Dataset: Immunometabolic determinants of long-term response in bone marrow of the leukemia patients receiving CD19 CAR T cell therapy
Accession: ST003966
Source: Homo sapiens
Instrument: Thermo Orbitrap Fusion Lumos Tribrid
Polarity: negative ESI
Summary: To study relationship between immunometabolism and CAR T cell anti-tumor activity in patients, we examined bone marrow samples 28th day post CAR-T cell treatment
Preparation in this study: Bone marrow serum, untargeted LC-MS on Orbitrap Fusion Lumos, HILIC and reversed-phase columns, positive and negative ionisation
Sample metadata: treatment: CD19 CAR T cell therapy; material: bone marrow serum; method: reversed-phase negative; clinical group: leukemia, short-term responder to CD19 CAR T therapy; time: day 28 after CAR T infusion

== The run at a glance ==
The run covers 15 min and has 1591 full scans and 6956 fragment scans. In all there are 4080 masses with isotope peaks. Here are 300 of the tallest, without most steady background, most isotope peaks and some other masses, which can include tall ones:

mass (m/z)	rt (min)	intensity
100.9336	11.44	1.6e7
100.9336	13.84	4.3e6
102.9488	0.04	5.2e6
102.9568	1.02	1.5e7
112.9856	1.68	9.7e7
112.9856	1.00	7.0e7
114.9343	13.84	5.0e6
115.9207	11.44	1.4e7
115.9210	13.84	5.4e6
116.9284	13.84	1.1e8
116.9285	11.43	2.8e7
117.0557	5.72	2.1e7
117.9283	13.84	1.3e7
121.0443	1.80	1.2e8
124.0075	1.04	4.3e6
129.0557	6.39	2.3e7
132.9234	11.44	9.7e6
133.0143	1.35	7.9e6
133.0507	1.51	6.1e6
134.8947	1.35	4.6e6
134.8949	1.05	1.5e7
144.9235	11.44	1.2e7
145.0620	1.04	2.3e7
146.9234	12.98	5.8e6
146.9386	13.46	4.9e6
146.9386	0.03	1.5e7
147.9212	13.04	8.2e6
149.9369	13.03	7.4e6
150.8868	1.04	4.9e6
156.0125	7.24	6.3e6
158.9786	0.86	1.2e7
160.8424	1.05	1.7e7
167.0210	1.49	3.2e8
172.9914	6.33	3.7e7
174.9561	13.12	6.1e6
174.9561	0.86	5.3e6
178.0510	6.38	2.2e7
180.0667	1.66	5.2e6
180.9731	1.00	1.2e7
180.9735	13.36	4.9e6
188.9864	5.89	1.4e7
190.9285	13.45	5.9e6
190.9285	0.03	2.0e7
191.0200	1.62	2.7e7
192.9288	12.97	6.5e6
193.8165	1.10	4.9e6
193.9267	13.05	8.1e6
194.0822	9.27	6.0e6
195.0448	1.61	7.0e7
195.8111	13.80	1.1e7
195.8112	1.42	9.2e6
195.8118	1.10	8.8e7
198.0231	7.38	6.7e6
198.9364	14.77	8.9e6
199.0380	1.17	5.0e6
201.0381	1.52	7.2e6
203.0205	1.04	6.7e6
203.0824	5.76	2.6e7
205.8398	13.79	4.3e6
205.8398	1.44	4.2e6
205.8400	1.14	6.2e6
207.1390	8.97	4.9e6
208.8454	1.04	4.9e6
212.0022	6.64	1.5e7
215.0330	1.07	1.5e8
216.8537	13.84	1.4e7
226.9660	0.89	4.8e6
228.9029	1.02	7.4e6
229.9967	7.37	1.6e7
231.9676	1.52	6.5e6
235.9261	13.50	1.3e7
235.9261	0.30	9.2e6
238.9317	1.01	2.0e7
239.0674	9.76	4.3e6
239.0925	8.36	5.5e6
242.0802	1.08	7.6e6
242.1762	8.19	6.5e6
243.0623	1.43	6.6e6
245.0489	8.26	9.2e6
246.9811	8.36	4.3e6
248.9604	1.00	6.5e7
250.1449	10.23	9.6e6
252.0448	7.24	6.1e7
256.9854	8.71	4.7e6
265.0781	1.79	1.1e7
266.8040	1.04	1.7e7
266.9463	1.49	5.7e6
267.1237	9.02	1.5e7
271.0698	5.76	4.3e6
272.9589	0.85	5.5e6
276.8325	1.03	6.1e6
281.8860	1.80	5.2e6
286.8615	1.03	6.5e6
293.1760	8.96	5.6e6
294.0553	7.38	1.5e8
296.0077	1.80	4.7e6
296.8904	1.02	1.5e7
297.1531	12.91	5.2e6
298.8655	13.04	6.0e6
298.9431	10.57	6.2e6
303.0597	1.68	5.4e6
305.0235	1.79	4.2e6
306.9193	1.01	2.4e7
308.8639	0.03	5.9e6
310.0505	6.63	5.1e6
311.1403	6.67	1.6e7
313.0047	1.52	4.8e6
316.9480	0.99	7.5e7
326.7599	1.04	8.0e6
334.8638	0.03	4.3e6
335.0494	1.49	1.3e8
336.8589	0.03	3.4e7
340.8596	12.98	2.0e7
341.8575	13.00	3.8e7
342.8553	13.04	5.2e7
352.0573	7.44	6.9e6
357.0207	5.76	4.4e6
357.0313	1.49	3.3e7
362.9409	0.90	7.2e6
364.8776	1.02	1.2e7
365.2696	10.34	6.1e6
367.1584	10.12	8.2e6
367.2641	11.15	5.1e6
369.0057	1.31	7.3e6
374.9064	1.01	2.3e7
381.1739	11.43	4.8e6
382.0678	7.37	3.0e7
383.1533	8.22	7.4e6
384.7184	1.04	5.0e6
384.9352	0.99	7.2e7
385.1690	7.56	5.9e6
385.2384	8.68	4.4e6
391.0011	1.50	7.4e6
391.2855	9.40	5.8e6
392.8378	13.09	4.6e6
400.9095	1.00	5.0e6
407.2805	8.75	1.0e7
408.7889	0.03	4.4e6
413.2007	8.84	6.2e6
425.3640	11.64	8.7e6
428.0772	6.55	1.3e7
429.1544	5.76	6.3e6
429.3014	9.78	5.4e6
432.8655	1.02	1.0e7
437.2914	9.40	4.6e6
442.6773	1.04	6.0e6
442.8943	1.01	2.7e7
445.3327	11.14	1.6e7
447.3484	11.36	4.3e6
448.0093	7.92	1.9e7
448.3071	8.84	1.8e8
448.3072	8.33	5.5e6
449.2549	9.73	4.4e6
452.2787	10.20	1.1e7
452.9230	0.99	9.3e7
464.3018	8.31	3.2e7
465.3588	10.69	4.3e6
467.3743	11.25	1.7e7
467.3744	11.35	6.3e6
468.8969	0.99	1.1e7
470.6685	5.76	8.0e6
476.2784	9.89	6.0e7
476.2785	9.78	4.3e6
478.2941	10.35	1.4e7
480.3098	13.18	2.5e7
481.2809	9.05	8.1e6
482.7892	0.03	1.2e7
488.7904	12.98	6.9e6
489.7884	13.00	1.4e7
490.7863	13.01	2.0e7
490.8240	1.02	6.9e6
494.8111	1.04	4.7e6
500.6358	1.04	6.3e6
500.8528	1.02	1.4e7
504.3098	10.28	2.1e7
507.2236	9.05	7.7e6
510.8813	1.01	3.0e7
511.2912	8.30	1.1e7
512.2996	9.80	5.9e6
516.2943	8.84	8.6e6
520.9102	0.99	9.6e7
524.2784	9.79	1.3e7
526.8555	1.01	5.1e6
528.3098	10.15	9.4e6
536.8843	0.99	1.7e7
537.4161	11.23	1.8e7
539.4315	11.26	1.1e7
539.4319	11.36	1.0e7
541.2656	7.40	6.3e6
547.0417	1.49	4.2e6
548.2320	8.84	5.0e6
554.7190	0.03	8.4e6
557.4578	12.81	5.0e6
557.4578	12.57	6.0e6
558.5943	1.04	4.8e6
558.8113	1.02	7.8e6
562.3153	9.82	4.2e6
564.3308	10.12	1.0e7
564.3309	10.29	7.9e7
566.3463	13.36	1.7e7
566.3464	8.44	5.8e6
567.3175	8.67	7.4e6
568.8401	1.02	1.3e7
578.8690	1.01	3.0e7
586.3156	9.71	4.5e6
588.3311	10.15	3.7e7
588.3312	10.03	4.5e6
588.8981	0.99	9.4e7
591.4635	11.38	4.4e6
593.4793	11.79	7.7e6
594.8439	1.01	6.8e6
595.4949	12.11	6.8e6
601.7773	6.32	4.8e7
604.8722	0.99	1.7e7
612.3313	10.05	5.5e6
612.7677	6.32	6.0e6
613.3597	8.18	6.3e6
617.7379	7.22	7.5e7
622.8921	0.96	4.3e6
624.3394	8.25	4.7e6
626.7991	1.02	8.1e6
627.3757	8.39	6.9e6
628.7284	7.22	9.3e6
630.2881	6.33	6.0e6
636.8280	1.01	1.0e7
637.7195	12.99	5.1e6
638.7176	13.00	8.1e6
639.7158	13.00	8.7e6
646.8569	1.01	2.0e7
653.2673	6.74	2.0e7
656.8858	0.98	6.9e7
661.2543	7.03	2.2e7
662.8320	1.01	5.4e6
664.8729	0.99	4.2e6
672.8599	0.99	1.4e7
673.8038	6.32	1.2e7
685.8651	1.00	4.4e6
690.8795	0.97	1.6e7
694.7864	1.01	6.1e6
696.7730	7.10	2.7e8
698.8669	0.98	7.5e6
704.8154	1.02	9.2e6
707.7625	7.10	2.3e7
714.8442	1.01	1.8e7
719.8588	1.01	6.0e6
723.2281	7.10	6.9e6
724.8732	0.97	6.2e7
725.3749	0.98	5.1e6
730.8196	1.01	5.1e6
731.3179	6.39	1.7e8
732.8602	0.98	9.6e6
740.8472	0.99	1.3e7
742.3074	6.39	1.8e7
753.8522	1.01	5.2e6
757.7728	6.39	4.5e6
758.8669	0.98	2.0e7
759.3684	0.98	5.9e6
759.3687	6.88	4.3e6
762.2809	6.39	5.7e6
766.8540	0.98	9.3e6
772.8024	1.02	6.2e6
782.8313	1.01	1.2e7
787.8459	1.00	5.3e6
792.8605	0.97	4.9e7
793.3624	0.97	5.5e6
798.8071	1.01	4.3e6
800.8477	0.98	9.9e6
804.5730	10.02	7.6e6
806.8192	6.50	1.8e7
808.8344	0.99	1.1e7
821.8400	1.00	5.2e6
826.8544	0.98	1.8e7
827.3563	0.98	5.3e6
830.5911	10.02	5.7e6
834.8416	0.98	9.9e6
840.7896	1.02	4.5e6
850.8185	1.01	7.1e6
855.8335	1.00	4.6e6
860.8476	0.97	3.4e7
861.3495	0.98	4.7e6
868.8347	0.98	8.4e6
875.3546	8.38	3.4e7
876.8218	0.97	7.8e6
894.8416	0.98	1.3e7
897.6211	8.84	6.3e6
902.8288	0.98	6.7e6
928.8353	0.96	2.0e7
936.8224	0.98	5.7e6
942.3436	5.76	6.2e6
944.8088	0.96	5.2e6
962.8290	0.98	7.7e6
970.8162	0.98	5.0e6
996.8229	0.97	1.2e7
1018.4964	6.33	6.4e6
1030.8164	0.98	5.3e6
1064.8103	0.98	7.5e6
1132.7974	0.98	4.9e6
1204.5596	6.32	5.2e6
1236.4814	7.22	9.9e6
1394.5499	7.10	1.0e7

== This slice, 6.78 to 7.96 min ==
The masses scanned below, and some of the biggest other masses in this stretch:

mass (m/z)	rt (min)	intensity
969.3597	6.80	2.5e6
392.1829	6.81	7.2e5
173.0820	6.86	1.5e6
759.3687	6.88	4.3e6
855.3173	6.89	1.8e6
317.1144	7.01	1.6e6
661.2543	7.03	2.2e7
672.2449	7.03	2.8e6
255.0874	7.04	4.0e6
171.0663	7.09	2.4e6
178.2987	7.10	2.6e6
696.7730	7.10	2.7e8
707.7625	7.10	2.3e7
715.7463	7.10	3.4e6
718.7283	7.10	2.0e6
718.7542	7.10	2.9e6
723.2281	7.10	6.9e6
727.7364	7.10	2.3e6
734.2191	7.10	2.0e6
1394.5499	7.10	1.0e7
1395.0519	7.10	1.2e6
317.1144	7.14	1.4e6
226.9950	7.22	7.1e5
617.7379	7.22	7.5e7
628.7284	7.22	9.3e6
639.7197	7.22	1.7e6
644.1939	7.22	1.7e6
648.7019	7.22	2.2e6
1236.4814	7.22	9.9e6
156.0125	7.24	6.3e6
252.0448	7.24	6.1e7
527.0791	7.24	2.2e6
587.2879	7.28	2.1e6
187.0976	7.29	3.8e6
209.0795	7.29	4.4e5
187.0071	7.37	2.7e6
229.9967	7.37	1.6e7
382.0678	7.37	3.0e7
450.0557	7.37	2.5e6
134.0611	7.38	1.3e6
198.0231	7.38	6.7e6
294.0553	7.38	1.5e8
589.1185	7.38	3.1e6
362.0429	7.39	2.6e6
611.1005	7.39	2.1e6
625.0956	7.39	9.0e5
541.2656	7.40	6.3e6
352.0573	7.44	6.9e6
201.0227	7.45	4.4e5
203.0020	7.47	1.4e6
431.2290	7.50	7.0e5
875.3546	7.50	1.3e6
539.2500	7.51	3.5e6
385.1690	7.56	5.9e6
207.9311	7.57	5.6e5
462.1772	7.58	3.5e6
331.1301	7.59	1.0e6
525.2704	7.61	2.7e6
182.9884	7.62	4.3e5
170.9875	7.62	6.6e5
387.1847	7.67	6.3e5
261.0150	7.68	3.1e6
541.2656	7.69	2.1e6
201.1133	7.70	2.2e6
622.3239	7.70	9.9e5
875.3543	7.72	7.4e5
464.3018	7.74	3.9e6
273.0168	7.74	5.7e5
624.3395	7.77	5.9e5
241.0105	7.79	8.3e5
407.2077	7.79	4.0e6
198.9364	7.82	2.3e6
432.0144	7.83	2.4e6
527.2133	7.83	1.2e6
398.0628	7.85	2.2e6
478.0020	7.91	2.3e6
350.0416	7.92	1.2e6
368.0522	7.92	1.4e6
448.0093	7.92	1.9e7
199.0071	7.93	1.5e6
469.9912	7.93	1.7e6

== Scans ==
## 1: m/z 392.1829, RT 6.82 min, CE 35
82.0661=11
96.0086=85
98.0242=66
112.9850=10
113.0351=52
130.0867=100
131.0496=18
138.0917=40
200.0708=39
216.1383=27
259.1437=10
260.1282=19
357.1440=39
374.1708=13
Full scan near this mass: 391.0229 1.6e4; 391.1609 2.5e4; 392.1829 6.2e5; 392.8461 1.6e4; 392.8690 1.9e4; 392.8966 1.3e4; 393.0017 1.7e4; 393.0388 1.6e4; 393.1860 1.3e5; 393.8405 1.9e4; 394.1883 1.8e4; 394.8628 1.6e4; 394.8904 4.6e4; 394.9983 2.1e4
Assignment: Precursor loses H2O to 374.1708, H2O + NH3 to 357.1440. Assigned ions: 357.1440 C19H21N2O5-, 138.0917 C8H12NO-, 130.0867 C6H12NO2-, 113.0351 C4H5N2O2-, 98.0242 C4H4NO2-, 96.0086 C4H2NO2-. Tentatively Asp-Phe-Ile, CCC(C)C(NC(=O)C(Cc1ccccc1)NC(=O)C(N)CC(=O)O)C(=O)O or a related isomer (C19H27N3O6, [M-H]-). Confidence 0.52. Class: Polypeptides.

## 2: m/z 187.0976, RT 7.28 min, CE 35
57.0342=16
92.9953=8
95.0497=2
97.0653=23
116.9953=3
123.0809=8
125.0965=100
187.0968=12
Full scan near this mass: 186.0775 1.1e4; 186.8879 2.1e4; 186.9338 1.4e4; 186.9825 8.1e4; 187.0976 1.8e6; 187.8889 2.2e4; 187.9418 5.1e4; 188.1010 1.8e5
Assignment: Fragment formulas: 125.0965 C8H13O-, 97.0653 C6H9O-, 57.0342 C3H5O-. Azelaic acid, C9H16O4, [M-H]-, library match (level 2). SMILES O=C(O)CCCCCCCC(=O)O The spectrum does not separate it from Aspinonene (CC(O)C=CC(O)(CO)C1OC1C). Compound class: Lipids and lipid-like molecules / Fatty Acyls.

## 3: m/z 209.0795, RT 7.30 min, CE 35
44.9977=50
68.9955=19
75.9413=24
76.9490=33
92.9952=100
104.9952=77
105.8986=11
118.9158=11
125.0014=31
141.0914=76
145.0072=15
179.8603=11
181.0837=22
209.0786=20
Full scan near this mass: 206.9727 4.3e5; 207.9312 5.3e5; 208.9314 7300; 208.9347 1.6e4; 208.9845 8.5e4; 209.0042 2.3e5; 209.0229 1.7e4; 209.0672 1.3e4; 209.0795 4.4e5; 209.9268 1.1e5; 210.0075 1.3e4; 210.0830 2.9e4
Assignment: Comes out with scan 2, and the two masses fit one molecule, C9H16O4, as [M-H]- there and [M+Na-2H]- here. That would make the ion C9H14NaO4-.

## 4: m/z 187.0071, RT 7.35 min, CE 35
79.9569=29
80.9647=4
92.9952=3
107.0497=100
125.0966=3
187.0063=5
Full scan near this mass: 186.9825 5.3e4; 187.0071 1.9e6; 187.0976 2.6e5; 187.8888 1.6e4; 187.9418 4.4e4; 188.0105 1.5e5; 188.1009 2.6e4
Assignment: Composition C7H7O4S-; not identified further. Confidence 1.00. Class: Organic sulfuric acids and derivatives. May be an in-source fragment.

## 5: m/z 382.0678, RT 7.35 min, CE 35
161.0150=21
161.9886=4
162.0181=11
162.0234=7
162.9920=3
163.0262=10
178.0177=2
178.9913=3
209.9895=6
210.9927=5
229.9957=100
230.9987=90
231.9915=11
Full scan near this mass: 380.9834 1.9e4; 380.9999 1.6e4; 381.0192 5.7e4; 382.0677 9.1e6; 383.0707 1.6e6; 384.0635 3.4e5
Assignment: Likely formula C16H15F2N3O4S ([M-H]-, ion C16H14F2N3O4S-). Confidence 0.87. Class: Benzimidazoles.

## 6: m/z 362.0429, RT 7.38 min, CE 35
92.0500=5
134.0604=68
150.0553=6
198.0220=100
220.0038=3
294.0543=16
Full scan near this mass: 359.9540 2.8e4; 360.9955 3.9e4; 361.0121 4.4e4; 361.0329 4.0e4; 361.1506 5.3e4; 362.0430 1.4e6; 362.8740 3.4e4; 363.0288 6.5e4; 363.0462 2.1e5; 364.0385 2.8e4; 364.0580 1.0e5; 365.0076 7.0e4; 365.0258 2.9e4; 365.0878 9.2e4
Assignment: Composition C13H13N3NaO6S-; not identified further. Confidence 0.98. Class: Benzene and substituted derivatives. Another ion of the same compound would help confirm this.

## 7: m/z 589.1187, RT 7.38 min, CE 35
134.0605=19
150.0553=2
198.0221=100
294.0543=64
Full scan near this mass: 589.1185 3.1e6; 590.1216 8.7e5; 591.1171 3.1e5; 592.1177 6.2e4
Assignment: Composition C24H25N6O8S2-; not identified further. Confidence 0.98. Class: Benzene and substituted derivatives.

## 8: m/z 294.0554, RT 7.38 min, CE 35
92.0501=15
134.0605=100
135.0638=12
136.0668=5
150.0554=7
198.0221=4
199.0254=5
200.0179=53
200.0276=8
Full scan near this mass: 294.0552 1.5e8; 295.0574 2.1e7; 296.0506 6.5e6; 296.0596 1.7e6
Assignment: Peaks explained: 200.0276 C10H6N3S-, 134.0605 C8H8NO-, 92.0501 C6H6N-. [M-H]- of C12H13N3O4S: Acetyl-sulfamethoxazole, CC(=O)Nc1ccc(S(=O)(=O)Nc2cc(C)on2)cc1, or an isomer much like it. Confidence 1.00. Class: Benzene and substituted derivatives.
Ranked candidates for C12H13N3O4S [M-H]-:
  Acetyl-sulfamethoxazole, CC(=O)Nc1ccc(S(=O)(=O)Nc2cc(C)on2)cc1 0.49
  none of these 0.51

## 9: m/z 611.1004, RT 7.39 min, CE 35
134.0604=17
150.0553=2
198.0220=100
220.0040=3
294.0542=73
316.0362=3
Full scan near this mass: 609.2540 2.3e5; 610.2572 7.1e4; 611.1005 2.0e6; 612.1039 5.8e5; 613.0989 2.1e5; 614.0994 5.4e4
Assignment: Comes out with scan 8, and the two masses fit one molecule, C12H13N3O4S, as [M-H]- there and [2M+Na-2H]- here. So this ion is probably C24H24N6NaO8S2-.

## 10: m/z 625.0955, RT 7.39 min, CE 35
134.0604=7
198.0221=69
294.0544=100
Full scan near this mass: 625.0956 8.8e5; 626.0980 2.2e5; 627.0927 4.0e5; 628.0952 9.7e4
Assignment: Comes out with scan 7, and together they fit one molecule, C24H26N6O8S2, as [M-H]- there and [M+Cl]- here. The ion is then C24H26ClN6O8S2-.

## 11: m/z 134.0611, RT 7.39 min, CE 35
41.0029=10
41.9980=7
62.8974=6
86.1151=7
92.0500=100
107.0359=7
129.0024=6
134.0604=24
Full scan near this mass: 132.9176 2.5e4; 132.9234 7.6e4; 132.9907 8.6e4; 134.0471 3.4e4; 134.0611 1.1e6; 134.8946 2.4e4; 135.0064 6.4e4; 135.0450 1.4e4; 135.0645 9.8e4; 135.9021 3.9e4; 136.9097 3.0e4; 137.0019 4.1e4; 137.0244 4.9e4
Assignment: Appears at about the same time as scan 8, whose fragments include this mass, so it may be a piece broken off in the ion source. From this scan alone: Assigned ions: 92.0500 C6H6N-, 41.9980 CNO-, 41.0029 C2HO-. Composition C8H8NO-; not identified further. May be an in-source fragment. Confidence 1.00.

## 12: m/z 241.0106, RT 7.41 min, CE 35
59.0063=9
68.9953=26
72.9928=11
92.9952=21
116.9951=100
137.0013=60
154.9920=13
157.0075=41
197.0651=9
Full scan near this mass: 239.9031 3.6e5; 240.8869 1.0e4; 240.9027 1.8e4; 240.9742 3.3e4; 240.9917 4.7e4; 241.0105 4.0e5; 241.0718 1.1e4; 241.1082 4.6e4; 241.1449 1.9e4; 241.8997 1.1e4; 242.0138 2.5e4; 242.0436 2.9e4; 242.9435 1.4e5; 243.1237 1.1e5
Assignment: Fragment formulas: 137.0013 C5HF4-, 116.9951 C5F3-. Composition C6H4F7O2-; not identified further. Confidence 1.00.

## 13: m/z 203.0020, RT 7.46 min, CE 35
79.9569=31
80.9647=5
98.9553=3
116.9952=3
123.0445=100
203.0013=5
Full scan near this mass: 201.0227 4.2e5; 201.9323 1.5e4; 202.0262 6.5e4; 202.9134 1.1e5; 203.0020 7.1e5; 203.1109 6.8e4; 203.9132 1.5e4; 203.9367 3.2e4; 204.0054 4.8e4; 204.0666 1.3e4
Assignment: Fragments: 123.0445 C7H7O2-, 80.9647 HO3S-. Likely formula C7H8O5S ([M-H]-, ion C7H7O5S-). Confidence 1.00. Class: Organic sulfuric acids and derivatives.

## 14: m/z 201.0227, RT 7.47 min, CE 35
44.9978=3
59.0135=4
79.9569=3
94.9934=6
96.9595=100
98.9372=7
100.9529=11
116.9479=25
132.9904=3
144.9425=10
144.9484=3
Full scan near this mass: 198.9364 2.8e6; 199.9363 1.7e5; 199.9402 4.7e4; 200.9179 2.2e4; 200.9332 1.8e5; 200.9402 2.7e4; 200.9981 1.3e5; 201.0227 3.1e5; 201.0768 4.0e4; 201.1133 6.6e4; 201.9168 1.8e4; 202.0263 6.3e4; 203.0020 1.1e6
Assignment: Ion formula probably C8H9O4S-. Confidence 0.51. The spectrum may be mixed.

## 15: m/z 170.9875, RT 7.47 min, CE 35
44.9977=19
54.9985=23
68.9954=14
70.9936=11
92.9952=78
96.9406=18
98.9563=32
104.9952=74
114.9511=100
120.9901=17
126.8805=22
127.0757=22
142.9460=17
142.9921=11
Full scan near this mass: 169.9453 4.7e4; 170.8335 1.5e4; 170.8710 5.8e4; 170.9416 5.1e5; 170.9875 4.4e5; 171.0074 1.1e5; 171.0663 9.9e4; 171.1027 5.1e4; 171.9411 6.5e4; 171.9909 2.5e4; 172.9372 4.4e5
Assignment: Ion formula probably C5F5O-. This spectrum alone may not be enough to confirm it. Much of the strong signal is not assigned to this ion. The spectrum may be mixed.

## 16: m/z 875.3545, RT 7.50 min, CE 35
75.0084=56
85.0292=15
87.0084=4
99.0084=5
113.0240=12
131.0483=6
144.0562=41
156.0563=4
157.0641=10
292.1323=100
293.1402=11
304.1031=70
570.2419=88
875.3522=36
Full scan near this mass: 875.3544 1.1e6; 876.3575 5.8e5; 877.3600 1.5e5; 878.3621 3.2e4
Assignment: Ion formula probably C43H49F2N8O10-. Confidence 0.61.

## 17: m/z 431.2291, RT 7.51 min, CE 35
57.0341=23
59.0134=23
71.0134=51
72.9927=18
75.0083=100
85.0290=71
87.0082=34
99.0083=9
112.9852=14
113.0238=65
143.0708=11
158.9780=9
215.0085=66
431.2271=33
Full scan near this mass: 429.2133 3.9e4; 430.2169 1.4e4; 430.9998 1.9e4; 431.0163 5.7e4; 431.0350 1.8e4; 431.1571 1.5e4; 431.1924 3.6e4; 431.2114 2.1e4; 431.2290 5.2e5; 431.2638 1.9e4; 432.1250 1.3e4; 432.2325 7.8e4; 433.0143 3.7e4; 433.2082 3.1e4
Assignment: Peaks explained: 113.0238 C5H5O3-, 85.0290 C4H5O2-, 75.0083 C2H3O3-. Ion formula probably C21H35O9-. Confidence 0.59.

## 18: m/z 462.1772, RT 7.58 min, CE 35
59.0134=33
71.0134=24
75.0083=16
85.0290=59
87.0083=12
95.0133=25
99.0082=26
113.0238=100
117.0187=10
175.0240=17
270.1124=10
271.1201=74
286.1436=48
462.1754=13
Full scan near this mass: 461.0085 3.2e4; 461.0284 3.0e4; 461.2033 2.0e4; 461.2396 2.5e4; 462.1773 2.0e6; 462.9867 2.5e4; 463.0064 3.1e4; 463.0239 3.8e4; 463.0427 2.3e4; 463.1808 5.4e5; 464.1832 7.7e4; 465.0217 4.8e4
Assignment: Fragment formulas: 113.0238 C5H5O3-, 85.0290 C4H5O2-. Likely formula C23H29NO9 ([M-H]-, ion C23H28NO9-). Confidence 0.94.

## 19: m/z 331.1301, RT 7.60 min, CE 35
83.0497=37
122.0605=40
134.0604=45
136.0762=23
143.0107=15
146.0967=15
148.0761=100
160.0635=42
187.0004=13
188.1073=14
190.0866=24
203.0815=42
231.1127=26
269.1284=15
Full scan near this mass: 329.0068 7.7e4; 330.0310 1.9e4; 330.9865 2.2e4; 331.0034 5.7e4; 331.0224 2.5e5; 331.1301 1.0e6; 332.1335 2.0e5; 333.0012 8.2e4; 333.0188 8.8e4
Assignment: Assigned product ions: 203.0815 C11H11N2O2-, 148.0761 C9H10NO-, 134.0604 C8H8NO-. Likely formula C17H20N2O5 ([M-H]-, ion C17H19N2O5-). Confidence 0.77.

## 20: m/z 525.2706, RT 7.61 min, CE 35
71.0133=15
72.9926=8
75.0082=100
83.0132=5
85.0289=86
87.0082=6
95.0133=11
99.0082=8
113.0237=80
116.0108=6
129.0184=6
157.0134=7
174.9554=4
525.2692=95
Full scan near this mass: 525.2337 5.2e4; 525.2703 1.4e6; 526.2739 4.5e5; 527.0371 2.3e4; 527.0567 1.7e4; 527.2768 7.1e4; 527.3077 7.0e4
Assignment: Assigned ions: 113.0237 C5H5O3-, 85.0289 C4H5O2-, 75.0082 C2H3O3-, 71.0133 C3H3O2-. Likely formula C27H42O10 ([M-H]-, ion C27H41O10-). Confidence 0.83.

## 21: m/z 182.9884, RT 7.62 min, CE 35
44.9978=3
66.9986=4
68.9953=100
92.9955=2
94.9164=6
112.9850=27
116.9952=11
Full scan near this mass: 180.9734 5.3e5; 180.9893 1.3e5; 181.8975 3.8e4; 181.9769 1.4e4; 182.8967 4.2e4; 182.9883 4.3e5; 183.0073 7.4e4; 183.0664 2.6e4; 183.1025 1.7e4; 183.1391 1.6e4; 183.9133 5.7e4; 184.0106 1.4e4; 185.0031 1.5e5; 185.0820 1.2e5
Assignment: Fragments: 112.9850 C2F3O2-, 68.9953 CF3-. Composition C3HF6O2-; not identified further. Confidence 0.92. Class: Organooxygen compounds.

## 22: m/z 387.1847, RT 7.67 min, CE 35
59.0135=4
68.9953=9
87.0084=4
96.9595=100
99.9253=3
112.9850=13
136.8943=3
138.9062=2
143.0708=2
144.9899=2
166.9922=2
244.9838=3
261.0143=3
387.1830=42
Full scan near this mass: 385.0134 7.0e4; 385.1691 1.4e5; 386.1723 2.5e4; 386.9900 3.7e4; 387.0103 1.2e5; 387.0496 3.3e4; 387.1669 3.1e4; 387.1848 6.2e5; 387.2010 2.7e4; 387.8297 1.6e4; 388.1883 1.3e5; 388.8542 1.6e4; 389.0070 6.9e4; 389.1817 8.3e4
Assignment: Ranked ion formulas (unconfirmed): C19H31O6S- 0.35.

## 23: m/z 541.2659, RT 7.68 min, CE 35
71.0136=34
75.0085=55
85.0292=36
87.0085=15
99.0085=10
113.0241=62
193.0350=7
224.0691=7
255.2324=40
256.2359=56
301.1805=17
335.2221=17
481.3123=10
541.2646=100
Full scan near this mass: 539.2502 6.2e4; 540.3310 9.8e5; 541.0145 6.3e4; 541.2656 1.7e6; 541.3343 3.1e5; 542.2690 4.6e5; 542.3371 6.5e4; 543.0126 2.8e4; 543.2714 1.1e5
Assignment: Peaks explained: 255.2324 C16H31O2-, 113.0241 C5H5O3-, 75.0085 C2H3O3-. Ion formula probably C27H41O11-. Confidence 0.69.
Ranked candidates for C27H42O11 [M-H]-:
  CC12CCC(O)CC1CCC1C2C(O)CC2(C)C1CCC2(O)C(=O)COC1OC(C(=O)O)C(O)C(O)C1O 0.34
  Cortolone-3-glucuronide, CC12CC(OC3OC(C(=O)O)C(O)C(O)C3O)CCC1CCC1C2C(=O)CC2(C)C1CCC2(O)C(O)CO 0.20
  CC12CCC(OC3OC(C(=O)O)C(O)C(O)C3O)CC1CCC1C2C(O)CC2(C)C1CCC2(O)C(=O)CO 0.05
  none of these 0.41

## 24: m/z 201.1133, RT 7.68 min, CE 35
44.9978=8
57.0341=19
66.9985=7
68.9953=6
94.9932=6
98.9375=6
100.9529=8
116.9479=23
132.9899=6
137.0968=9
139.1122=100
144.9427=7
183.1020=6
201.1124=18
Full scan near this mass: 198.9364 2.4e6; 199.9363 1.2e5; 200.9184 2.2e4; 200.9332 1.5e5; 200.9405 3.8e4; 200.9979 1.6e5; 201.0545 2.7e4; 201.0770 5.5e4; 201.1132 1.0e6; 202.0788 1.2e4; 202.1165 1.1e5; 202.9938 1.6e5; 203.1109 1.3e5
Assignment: Fragments: 183.1020 C10H15O3-, 139.1122 C9H15O-, 137.0968 C9H13O-, 57.0341 C3H5O-, 44.9978 CHO2-. Likely formula C10H18O4 ([M-H]-, ion C10H17O4-). Confidence 0.98. Class: Fatty Acyls.

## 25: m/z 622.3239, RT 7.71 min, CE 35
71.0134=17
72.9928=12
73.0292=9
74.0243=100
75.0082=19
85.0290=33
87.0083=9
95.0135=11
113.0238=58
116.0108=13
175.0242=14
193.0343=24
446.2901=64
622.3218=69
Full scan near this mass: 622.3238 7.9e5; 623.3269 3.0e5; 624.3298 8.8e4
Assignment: Assigned ions: 446.2901 C26H40NO5-, 113.0238 C5H5O3-, 74.0243 C2H4NO2-. Likely formula C32H49NO11 ([M-H]-, ion C32H48NO11-). Confidence 0.96. Class: Steroids and steroid derivatives.

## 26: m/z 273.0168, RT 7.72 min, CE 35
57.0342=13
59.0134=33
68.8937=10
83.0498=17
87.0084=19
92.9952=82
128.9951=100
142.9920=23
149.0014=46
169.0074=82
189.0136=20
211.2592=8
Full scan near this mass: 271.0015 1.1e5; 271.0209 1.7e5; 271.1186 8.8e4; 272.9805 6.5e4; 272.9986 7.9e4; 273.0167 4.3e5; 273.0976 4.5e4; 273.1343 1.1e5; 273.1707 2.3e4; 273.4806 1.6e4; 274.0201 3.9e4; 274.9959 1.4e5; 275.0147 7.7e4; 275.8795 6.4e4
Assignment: No confident match or formula.

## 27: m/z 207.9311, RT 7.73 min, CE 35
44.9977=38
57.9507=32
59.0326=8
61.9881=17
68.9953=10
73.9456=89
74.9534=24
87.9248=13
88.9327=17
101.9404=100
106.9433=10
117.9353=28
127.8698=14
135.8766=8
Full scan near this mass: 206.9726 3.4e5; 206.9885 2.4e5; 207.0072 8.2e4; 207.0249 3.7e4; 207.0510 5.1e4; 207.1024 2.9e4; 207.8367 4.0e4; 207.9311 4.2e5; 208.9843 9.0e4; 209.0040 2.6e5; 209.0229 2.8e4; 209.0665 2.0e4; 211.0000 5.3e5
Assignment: Reads as inorganic or metal-containing ion. Confidence 0.80.

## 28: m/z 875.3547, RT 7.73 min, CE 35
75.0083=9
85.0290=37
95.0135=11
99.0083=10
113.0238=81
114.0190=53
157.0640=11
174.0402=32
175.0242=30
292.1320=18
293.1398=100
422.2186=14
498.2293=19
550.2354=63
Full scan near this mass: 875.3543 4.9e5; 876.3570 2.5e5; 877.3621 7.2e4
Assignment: Not annotated.

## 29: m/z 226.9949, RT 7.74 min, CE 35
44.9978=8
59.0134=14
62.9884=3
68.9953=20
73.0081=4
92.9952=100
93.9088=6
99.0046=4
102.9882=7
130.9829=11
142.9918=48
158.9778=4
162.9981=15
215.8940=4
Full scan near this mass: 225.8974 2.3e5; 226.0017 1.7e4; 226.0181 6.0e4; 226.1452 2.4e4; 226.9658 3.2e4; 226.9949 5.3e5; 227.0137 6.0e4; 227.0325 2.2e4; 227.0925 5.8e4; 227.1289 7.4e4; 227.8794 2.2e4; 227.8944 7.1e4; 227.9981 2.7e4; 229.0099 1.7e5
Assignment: Composition C5H2F7O2-; not identified further. Confidence 0.99.

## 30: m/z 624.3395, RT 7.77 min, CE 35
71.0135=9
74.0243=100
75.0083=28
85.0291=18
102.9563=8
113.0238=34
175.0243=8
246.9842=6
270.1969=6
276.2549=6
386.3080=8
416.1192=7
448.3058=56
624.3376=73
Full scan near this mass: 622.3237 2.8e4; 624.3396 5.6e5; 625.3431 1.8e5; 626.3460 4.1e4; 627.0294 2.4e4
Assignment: Assigned product ions: 448.3058 C26H42NO5-, 113.0238 C5H5O3-, 75.0083 C2H3O3-, 74.0243 C2H4NO2-. Likely formula C32H51NO11 ([M-H]-, ion C32H50NO11-). Confidence 0.97. Class: Steroids and steroid derivatives.
Ranked candidates for C32H51NO11 [M-H]-:
  Glycochenodeoxycholic acid 3-glucuronide, CC(CCC(=O)NCC(=O)O)C1CCC2C3C(O)CC4CC(OC5OC(C(=O)O)C(O)C(O)C5O)CCC4(C)C3CCC12C 0.18
  CC(CCC(=O)NCC(=O)O)C1CCC2C3CCC4CC(OC5OC(C(=O)O)C(O)C(O)C5O)CCC4(C)C3CC(O)C12C (in silico) 0.04
  none of these 0.78

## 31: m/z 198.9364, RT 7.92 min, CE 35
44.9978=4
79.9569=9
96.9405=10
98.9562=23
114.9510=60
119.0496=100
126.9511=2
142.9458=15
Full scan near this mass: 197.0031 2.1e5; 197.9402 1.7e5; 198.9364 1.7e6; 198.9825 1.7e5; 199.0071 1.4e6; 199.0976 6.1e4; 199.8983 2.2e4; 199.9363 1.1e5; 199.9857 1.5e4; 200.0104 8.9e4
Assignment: Reads as inorganic or metal-containing ion. Confidence 0.80. The spectrum may be mixed.

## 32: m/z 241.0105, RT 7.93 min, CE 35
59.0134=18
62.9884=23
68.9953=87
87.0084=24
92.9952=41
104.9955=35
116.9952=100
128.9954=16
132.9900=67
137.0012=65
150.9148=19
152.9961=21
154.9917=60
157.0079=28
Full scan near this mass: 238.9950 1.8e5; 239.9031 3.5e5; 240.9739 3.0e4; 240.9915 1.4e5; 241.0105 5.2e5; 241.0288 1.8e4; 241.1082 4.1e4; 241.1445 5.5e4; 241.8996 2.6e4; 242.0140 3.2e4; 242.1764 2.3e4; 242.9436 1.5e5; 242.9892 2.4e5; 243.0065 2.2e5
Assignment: Assigned ions: 154.9917 C5F5-, 137.0012 C5HF4-, 116.9952 C5F3-, 68.9953 CF3-. Composition C6H4F7O2-; not identified further. Confidence 1.00.

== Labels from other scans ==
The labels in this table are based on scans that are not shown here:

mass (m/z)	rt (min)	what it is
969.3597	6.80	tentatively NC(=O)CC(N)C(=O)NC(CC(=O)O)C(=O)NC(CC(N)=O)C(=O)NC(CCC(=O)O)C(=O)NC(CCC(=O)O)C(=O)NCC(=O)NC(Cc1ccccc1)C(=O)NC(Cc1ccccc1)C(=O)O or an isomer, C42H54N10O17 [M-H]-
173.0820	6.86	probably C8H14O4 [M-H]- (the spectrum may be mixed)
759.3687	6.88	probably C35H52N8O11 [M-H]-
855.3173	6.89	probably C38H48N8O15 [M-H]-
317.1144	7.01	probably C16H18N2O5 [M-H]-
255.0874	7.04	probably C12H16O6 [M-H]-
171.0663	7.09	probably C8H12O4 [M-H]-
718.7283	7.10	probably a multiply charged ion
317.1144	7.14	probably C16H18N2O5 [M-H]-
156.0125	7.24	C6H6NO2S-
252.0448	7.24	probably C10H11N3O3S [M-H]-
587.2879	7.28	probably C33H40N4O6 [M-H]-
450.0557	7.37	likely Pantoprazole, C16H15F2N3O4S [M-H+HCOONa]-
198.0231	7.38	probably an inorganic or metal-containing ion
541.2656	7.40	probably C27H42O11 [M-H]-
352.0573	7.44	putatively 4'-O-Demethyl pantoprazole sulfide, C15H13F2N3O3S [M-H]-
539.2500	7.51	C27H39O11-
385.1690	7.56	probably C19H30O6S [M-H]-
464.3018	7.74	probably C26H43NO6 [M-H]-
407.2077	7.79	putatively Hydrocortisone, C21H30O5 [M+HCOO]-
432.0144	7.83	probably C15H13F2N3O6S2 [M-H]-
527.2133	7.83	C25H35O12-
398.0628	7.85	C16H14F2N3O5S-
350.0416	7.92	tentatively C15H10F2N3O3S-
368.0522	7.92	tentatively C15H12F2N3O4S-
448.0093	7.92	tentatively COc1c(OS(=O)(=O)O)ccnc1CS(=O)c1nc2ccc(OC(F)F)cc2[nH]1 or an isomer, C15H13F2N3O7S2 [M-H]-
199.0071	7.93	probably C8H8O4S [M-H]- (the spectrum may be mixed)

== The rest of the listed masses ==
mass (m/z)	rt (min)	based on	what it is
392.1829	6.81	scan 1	tentatively Asp-Phe-Ile or an isomer, C19H27N3O6 [M-H]-
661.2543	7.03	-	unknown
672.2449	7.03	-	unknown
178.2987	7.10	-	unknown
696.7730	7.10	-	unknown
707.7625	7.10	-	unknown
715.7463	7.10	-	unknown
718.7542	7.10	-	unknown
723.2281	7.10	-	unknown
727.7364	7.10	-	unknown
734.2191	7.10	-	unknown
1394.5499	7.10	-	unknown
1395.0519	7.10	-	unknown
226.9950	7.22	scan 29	C5H2F7O2-
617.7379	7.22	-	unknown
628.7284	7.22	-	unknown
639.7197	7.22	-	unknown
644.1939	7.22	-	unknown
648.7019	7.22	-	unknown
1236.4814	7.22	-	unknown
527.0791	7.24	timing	probably [2M+Na-2H]- of the molecule that gives 252.0448 (C10H11N3O3S)
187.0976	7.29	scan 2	putatively Azelaic acid or an isomer, C9H16O4 [M-H]-
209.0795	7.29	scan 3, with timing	probably [M+Na-2H]- of the molecule that gives 187.0976 (putatively Azelaic acid or an isomer)
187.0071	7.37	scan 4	C7H7O4S-
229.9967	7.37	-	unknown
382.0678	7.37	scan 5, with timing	probably [M-H]- of the molecule that gives 450.0557 (likely Pantoprazole)
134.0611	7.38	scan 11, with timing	C8H8NO-, probably an in-source fragment of the molecule that gives 294.0553 (Acetyl-sulfamethoxazole or an isomer)
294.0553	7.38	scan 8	Acetyl-sulfamethoxazole or an isomer, C12H13N3O4S [M-H]-
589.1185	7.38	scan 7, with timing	probably [2M-H]- of the molecule that gives 294.0553 (Acetyl-sulfamethoxazole or an isomer)
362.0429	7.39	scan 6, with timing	probably [M-H+HCOONa]- of the molecule that gives 294.0553 (Acetyl-sulfamethoxazole or an isomer)
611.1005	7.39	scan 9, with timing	probably [2M+Na-2H]- of the molecule that gives 294.0553 (Acetyl-sulfamethoxazole or an isomer)
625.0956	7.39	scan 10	probably C24H26ClN6O8S2-
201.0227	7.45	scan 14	tentatively C8H9O4S- (the spectrum may be mixed)
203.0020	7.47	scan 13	probably C7H8O5S [M-H]-
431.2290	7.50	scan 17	tentatively C21H35O9-
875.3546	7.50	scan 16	tentatively C43H49F2N8O10-
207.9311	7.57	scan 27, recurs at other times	probably an inorganic or metal-containing ion (perhaps background, or a peak's tail)
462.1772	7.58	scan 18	probably C23H29NO9 [M-H]-
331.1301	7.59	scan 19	probably C17H20N2O5 [M-H]-
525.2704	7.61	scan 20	probably C27H42O10 [M-H]-
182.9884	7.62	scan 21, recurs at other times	C3HF6O2- (perhaps background, or a peak's tail)
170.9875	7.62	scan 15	tentatively C5F5O- (the spectrum may be mixed)
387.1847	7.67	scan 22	unknown
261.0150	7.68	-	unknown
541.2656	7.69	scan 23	tentatively C27H41O11-
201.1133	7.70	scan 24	probably C10H18O4 [M-H]-
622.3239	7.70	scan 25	probably C32H49NO11 [M-H]-
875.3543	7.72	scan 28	unknown
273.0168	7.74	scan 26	unknown
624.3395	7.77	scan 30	probably C32H51NO11 [M-H]-
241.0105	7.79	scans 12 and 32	C6H4F7O2-
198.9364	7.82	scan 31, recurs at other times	probably an inorganic or metal-containing ion (perhaps background, or a peak's tail)
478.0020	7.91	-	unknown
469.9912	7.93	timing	probably [M+Na-2H]- of the molecule that gives 448.0093 (C15H13F2N3O7S2)

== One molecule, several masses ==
- At 7.24 min, 2 masses probably come from one molecule, C10H11N3O3S: 252.0448 [M-H]- and 527.0791 [2M+Na-2H]-.
- At 7.29 min, 2 masses probably come from one molecule, putatively Azelaic acid or an isomer (C9H16O4): 187.0976 [M-H]- and 209.0795 [M+Na-2H]-.
- At 7.37 min, 2 masses probably come from one molecule, likely Pantoprazole (C16H15F2N3O4S): 450.0557 [M-H+HCOONa]- and 382.0678 [M-H]-.
- At 7.38 min, 5 masses probably come from one molecule, Acetyl-sulfamethoxazole or an isomer (C12H13N3O4S): 294.0553 [M-H]-, 362.0429 [M-H+HCOONa]-, 589.1185 [2M-H]-, 611.1005 [2M+Na-2H]- and 134.0611 fragment.
- At 7.92 min, 2 masses probably come from one molecule, tentatively COc1c(OS(=O)(=O)O)ccnc1CS(=O)c1nc2ccc(OC(F)F)cc2[nH]1 or an isomer (C15H13F2N3O7S2): 448.0093 [M-H]- and 469.9912 [M+Na-2H]-.